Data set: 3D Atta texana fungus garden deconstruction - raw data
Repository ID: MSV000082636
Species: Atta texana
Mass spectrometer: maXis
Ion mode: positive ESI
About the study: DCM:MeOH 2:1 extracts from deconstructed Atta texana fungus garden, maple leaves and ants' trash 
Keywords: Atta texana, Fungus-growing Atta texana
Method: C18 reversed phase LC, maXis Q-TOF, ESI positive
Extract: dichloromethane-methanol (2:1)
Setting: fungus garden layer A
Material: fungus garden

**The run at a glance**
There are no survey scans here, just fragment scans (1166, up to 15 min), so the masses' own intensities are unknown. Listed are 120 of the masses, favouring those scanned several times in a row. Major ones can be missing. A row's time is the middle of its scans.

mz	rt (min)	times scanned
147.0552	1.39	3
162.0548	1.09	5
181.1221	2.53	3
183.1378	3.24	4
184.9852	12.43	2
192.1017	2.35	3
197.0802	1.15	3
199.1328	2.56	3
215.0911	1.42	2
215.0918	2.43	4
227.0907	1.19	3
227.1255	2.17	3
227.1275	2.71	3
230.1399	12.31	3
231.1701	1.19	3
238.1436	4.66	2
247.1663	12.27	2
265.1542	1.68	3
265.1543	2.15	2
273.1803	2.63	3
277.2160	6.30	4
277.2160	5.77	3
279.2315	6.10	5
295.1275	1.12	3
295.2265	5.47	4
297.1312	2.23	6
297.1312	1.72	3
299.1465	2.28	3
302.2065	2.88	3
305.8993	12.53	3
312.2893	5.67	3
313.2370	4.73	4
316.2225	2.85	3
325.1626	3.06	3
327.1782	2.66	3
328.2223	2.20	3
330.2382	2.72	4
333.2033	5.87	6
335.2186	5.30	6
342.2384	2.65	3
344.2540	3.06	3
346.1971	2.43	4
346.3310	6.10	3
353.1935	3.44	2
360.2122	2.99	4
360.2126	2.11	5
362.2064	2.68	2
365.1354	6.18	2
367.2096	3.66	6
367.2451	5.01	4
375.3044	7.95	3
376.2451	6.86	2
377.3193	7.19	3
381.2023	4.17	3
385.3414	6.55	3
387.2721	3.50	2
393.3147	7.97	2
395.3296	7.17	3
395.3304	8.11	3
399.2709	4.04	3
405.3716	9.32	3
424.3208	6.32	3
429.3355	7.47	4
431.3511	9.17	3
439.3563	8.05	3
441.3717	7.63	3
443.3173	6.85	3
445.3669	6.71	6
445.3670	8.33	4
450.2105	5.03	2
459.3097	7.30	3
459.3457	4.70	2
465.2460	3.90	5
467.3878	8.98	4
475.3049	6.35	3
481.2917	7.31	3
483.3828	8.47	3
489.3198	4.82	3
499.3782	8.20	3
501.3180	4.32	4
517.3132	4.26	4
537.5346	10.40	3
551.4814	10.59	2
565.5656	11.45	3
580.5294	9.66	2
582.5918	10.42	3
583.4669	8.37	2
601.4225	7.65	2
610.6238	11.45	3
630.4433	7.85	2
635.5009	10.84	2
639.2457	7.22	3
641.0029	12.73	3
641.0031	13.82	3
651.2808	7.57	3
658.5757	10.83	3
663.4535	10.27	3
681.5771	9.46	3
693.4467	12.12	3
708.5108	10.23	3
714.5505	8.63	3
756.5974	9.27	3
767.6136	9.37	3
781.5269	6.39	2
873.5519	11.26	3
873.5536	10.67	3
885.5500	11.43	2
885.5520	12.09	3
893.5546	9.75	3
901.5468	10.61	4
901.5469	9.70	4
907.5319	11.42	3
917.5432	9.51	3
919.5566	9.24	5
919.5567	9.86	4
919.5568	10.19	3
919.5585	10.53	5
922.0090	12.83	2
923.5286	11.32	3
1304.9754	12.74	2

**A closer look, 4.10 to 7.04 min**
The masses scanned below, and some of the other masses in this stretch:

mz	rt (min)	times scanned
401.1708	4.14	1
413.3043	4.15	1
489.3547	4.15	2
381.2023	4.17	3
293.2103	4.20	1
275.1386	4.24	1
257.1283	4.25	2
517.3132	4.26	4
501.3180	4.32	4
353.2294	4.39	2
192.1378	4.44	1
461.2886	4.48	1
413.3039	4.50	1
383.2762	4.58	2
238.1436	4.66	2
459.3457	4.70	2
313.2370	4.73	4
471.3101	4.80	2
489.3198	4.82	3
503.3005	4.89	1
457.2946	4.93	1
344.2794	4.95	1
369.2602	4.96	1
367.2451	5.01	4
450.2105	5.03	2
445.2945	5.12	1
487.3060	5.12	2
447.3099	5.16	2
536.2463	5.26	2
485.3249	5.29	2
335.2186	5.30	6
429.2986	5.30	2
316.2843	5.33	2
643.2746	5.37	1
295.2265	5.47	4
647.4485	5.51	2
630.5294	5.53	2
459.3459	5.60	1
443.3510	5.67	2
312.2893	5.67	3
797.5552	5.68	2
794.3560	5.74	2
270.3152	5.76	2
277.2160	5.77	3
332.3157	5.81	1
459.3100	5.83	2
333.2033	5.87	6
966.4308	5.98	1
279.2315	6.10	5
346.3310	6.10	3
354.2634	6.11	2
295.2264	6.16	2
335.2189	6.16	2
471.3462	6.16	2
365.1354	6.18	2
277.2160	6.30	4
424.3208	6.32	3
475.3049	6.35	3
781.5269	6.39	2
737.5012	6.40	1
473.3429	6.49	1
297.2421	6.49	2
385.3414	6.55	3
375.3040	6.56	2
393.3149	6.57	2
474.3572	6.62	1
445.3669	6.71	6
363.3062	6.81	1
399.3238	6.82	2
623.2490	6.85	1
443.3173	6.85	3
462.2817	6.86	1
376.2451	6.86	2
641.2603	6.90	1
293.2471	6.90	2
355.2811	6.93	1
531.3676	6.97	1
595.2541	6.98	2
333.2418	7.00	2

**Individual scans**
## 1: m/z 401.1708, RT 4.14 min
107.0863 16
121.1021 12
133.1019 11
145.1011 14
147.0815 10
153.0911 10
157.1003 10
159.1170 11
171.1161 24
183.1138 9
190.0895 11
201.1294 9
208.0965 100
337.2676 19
Tentative composition C21H25N2O6+.
Fragment ions:
208.0965 = C11H14NO3+
171.1161 = C13H15+
159.1170 = C12H15+
157.1003 = C12H13+
153.0911 = C9H13O2+
107.0863 = C8H11+

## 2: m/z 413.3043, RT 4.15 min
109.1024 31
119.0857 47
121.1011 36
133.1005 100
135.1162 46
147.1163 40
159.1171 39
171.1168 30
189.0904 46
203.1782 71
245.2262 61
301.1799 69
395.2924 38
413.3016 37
Composition C27H41O3+; not identified further. Likely class: Steroids and steroid derivatives.
Fragment ions:
413.3016 = C27H41O3+ (precursor)
395.2924 = C27H39O2+
301.1799 = C19H25O3+
245.2262 = C18H29+
203.1782 = C15H23+
189.0904 = C12H13O2+
171.1168 = C13H15+
159.1171 = C12H15+
147.1163 = C11H15+
135.1162 = C10H15+
119.0857 = C9H11+

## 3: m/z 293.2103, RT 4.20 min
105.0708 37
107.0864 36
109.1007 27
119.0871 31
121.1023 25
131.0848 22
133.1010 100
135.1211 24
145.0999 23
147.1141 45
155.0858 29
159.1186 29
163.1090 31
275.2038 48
Composition C18H29O3+; not identified further.

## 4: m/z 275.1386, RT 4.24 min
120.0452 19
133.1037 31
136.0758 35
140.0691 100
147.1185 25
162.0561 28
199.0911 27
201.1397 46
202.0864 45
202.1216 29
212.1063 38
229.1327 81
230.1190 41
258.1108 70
Likely formula C15H18N2O3 ([M+H]+, ion C15H19N2O3+).

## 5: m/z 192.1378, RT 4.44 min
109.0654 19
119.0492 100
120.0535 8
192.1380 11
Composition C12H18NO+; not identified further. Likely class: Benzene and substituted derivatives.
Fragment ions:
192.1380 = C12H18NO+ (precursor)
119.0492 = C8H7O+
109.0654 = C7H9O+

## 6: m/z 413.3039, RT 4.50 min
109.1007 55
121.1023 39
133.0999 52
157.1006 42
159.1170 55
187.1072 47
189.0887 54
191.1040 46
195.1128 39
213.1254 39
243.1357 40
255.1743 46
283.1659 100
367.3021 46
Tentative composition C27H41O3+.

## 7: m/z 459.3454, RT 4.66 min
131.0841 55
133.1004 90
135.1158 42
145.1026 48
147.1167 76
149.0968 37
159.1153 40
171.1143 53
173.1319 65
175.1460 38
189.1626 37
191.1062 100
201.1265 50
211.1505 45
Composition C29H47O4+; not identified further.
Fragment ions:
201.1265 = C14H17O+
191.1062 = C12H15O2+
189.1626 = C14H21+
173.1319 = C13H17+
149.0968 = C10H13O+
147.1167 = C11H15+
135.1158 = C10H15+

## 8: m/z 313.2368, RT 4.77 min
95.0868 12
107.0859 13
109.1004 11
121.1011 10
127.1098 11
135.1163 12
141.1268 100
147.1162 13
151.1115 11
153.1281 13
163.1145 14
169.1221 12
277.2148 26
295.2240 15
Composition C18H33O4+; not identified further.
Fragment ions:
277.2148 = C18H29O2+
169.1221 = C10H17O2+
153.1281 = C10H17O+
151.1115 = C10H15O+
147.1162 = C11H15+
141.1268 = C9H17O+
135.1163 = C10H15+
109.1004 = C8H13+
107.0859 = C8H11+

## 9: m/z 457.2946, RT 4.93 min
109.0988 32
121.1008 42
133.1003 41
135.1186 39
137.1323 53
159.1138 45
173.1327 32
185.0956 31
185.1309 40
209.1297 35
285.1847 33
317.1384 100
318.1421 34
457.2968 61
Composition C28H41O5+; not identified further.
Fragment ions:
457.2968 = C28H41O5+ (precursor)
317.1384 = C18H21O5+
285.1847 = C19H25O2+
185.0956 = C13H13O+
173.1327 = C13H17+
137.1323 = C10H17+

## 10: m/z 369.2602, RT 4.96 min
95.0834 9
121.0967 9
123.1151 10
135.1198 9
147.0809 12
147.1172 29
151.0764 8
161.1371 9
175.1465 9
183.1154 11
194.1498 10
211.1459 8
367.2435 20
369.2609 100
Small ions: 147.1172 C11H15+.

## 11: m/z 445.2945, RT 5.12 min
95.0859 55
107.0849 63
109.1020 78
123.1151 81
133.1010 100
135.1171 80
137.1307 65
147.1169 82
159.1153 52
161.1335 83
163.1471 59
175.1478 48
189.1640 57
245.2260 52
Composition C27H41O5+; not identified further.
Fragment ions:
245.2260 = C18H29+
189.1640 = C14H21+
175.1478 = C13H19+
163.1471 = C12H19+
147.1169 = C11H15+
135.1171 = C10H15+
109.1020 = C8H13+
107.0849 = C8H11+
95.0859 = C7H11+

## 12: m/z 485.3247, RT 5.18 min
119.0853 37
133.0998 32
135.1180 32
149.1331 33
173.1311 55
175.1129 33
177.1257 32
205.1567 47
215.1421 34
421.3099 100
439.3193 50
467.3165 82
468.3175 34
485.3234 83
Likely formula C30H44O5 ([M+H]+, ion C30H45O5+). Likely class: Prenol lipids.
Fragment ions:
485.3234 = C30H45O5+ (precursor)
467.3165 = C30H43O4+
439.3193 = C29H43O3+
421.3099 = C29H41O2+
215.1421 = C15H19O+
149.1331 = C11H17+
119.0853 = C9H11+
Chance of each structure for C30H44O5 [M+H]+:
0.10 C=C(C)C1CCC2(C(=O)O)CCC3(C(=O)O)C(CCC4C5(C)CCC(=O)C(C)(C)C5CCC43C)C12
0.03 CC1(C(=O)O)CC(O)C2(C)CCC3(C)C(=CC(=O)C4C5(C)CCC(=O)C(C)(C)C5CCC43C)C2C1
0.03 Propapyriogenin A2, CC1(C)CC2C3=CC(O)C4C5(C)CCC(=O)C(C)(C)C5CCC4(C)C3(C)CCC2(C(=O)O)CC1=O
0.84 something else

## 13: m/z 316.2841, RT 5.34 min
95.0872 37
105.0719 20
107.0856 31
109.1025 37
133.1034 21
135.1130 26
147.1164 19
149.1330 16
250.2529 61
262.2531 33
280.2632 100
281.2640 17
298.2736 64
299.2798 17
Composition C18H38NO3+; not identified further.
Fragment ions:
298.2736 = C18H36NO2+
280.2632 = C18H34NO+
262.2531 = C18H32N+
250.2529 = C17H32N+
149.1330 = C11H17+
147.1164 = C11H15+
107.0856 = C8H11+

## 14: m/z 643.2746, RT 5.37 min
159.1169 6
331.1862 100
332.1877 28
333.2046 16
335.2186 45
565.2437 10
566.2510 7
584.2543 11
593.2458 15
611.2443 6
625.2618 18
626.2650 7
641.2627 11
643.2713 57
Level 4: C34H41F2N2O6P | [M+H]+.
Fragment ions:
643.2713 = C34H42F2N2O6P+ (precursor)
625.2618 = C34H40F2N2O5P+
611.2443 = C33H38F2N2O5P+
584.2543 = C32H40FNO6P+

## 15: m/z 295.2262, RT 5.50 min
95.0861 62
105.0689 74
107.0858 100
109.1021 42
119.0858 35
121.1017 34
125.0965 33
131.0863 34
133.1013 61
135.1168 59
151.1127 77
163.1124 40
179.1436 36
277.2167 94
Composition C18H31O3+; not identified further.
Fragment ions:
277.2167 = C18H29O2+
179.1436 = C12H19O+
163.1124 = C11H15O+
135.1168 = C10H15+
131.0863 = C10H11+
125.0965 = C8H13O+
119.0858 = C9H11+
107.0858 = C8H11+
105.0689 = C8H9+
95.0861 = C7H11+

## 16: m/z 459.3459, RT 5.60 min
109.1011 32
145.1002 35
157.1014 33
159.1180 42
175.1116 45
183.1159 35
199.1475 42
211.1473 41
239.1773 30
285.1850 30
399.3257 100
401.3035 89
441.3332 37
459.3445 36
Composition C29H47O4+; not identified further. Likely class: Steroids and steroid derivatives.
Fragment ions:
459.3445 = C29H47O4+ (precursor)
401.3035 = C26H41O3+
399.3257 = C27H43O2+
285.1850 = C19H25O2+
211.1473 = C16H19+
199.1475 = C15H19+
183.1159 = C14H15+
175.1116 = C12H15O+
157.1014 = C12H13+
109.1011 = C8H13+

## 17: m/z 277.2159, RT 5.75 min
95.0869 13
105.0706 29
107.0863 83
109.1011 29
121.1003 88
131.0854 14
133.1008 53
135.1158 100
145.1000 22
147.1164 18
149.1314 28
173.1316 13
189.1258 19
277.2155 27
Composition C18H29O2+; not identified further.
Fragment ions:
277.2155 = C18H29O2+ (precursor)
173.1316 = C13H17+
149.1314 = C11H17+
147.1164 = C11H15+
135.1158 = C10H15+
131.0854 = C10H11+
109.1011 = C8H13+
107.0863 = C8H11+
105.0706 = C8H9+

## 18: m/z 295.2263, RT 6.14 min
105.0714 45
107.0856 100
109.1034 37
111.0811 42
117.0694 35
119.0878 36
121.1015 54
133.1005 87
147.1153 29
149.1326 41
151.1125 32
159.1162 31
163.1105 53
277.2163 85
Composition C18H31O3+; not identified further.
Fragment ions:
277.2163 = C18H29O2+
159.1162 = C12H15+
151.1125 = C10H15O+
149.1326 = C11H17+
117.0694 = C9H9+
111.0811 = C7H11O+
107.0856 = C8H11+

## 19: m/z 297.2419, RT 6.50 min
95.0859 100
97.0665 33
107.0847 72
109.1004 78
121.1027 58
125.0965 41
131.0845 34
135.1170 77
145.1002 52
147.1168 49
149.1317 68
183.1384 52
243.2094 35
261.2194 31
Composition C18H33O3+; not identified further.
Fragment ions:
243.2094 = C18H27+
183.1384 = C11H19O2+
149.1317 = C11H17+
147.1168 = C11H15+
135.1170 = C10H15+
131.0845 = C10H11+
125.0965 = C8H13O+
109.1004 = C8H13+
107.0847 = C8H11+
95.0859 = C7H11+

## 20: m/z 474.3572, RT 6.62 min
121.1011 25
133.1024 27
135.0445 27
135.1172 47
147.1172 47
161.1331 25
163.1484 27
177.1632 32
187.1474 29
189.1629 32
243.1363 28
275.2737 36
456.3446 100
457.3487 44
Composition C29H48NO4+; not identified further.
Fragment ions:
456.3446 = C29H46NO3+
275.2737 = C20H35+
189.1629 = C14H21+
187.1474 = C14H19+
177.1632 = C13H21+
163.1484 = C12H19+
161.1331 = C12H17+
147.1172 = C11H15+
135.1172 = C10H15+
135.0445 = C8H7O2+

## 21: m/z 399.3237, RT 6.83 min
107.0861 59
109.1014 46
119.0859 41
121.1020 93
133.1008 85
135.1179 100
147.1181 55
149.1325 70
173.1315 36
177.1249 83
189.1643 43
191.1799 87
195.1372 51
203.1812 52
Tentative composition C27H43O2+.
Fragment ions:
195.1372 = C12H19O2+
191.1799 = C14H23+
189.1643 = C14H21+
173.1315 = C13H17+
149.1325 = C11H17+
119.0859 = C9H11+
109.1014 = C8H13+
107.0861 = C8H11+

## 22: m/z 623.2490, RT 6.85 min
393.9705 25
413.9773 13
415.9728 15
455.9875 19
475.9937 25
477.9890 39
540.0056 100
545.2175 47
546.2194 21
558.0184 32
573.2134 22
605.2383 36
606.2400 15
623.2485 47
Likely formula C35H34N4O7 ([M+H]+, ion C35H35N4O7+).

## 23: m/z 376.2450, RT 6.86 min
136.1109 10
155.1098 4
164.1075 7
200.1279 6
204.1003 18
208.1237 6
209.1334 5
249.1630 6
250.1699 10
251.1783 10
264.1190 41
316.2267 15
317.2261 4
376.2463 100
Tentative composition C20H35NNaO4+. A better scan would help confirm this.
Fragment ions:
376.2463 = C20H35NNaO4+ (precursor)
316.2267 = C20H30NO2+
251.1783 = C19H23+
249.1630 = C19H21+
204.1003 = C10H15NNaO2+
200.1279 = C10H18NO3+
164.1075 = C10H14NO+

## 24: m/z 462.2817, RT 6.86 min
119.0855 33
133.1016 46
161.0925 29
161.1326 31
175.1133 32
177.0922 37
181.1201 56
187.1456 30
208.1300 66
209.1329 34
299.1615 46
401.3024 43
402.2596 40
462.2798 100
Tentative composition C24H41NNaO6+.
Fragment ions:
462.2798 = C24H41NNaO6+ (precursor)
402.2596 = C22H37NNaO4+
299.1615 = C17H24NaO3+
209.1329 = C16H17+
208.1300 = C10H19NNaO2+
181.1201 = C9H18NaO2+
161.1326 = C12H17+
119.0855 = C9H11+

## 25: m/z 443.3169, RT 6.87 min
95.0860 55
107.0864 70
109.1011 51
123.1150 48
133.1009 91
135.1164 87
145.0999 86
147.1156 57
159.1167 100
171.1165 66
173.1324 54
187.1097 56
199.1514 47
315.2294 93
Composition C28H43O4+; not identified further. A better scan would help confirm this.

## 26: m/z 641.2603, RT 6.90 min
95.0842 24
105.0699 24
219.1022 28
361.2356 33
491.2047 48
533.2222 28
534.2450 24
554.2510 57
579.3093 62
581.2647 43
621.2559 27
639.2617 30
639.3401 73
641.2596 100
Tentative composition C35H37N4O8+. A better scan would help confirm this.

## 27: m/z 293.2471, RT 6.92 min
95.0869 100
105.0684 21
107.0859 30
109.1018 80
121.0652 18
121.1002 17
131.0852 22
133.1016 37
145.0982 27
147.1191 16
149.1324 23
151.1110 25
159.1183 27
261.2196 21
Tentative composition C19H33O2+. A better scan would help confirm this.

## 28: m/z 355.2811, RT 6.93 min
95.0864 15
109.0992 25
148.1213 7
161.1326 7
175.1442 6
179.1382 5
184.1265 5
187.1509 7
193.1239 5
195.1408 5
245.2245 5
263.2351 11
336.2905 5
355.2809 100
Unassigned.

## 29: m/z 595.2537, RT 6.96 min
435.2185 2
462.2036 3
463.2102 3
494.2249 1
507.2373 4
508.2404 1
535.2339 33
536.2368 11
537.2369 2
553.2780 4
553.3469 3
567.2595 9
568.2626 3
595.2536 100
Likely formula C34H34N4O6 ([M+H]+, ion C34H35N4O6+). A better scan would help confirm this.
Fragment ions:
595.2536 = C34H35N4O6+ (precursor)
567.2595 = C33H35N4O5+
535.2339 = C32H31N4O4+
507.2373 = C31H31N4O3+

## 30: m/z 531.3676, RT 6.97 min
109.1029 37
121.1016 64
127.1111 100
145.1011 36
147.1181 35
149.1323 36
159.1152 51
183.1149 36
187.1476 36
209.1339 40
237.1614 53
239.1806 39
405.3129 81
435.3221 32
Tentative composition C32H51O6+.

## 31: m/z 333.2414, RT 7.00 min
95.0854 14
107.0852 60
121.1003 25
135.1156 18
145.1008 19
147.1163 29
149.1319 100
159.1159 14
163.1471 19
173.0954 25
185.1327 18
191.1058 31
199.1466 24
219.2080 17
Composition C21H33O3+; not identified further.
Fragment ions:
191.1058 = C12H15O2+
185.1327 = C14H17+
173.0954 = C12H13O+
163.1471 = C12H19+
159.1159 = C12H15+
149.1319 = C11H17+
147.1163 = C11H15+
107.0852 = C8H11+
95.0854 = C7H11+

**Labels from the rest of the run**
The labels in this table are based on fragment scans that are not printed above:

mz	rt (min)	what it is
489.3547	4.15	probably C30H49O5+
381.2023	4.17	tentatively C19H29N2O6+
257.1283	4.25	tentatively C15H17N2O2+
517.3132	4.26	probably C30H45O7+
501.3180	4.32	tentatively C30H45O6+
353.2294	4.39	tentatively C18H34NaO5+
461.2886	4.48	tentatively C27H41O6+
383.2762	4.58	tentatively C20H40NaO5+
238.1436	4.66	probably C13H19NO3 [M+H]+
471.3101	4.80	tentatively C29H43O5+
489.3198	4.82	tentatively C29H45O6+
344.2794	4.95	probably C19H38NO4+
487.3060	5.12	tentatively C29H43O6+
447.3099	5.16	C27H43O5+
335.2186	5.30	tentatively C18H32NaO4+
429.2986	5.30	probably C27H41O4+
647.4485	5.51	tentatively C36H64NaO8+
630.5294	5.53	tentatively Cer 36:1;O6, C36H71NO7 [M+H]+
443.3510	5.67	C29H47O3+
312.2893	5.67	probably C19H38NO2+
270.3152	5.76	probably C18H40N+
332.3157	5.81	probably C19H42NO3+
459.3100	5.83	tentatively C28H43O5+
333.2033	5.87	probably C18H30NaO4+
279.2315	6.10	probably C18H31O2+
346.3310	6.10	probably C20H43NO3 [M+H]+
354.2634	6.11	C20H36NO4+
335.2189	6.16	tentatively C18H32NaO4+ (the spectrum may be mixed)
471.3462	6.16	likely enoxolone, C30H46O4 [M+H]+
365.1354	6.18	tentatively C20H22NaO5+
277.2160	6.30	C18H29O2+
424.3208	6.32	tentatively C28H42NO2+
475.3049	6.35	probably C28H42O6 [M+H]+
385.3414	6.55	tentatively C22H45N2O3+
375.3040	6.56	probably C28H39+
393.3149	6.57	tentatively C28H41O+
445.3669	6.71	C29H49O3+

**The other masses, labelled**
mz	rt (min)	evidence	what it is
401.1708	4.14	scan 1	tentatively C21H25N2O6+
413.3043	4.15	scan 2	C27H41O3+
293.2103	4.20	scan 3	probably C18H29O3+
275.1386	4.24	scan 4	probably C15H18N2O3 [M+H]+
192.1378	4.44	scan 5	C12H18NO+
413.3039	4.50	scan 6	tentatively C27H41O3+
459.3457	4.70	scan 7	C29H47O4+
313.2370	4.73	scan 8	C18H33O4+
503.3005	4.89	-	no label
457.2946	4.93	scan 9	C28H41O5+
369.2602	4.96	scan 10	no label
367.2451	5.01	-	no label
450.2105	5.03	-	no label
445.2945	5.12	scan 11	C27H41O5+
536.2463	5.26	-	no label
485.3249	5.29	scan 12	probably C30H44O5 [M+H]+
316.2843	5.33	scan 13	C18H38NO3+
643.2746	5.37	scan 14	probably C34H41F2N2O6P [M+H]+
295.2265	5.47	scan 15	C18H31O3+
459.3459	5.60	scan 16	C29H47O4+
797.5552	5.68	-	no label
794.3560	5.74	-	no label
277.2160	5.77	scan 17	C18H29O2+
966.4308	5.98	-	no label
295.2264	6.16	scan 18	C18H31O3+
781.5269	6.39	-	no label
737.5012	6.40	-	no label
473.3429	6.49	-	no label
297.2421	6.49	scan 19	C18H33O3+
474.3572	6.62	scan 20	C29H48NO4+
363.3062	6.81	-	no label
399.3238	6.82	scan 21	tentatively C27H43O2+
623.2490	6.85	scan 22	probably C35H34N4O7 [M+H]+
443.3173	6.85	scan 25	probably C28H43O4+
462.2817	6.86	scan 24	tentatively C24H41NNaO6+
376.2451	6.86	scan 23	tentatively C20H35NNaO4+
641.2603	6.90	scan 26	tentatively C35H37N4O8+
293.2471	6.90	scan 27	tentatively C19H33O2+
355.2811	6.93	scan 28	no label
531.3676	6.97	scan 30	tentatively C32H51O6+
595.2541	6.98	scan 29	probably C34H34N4O6 [M+H]+
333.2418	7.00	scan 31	C21H33O3+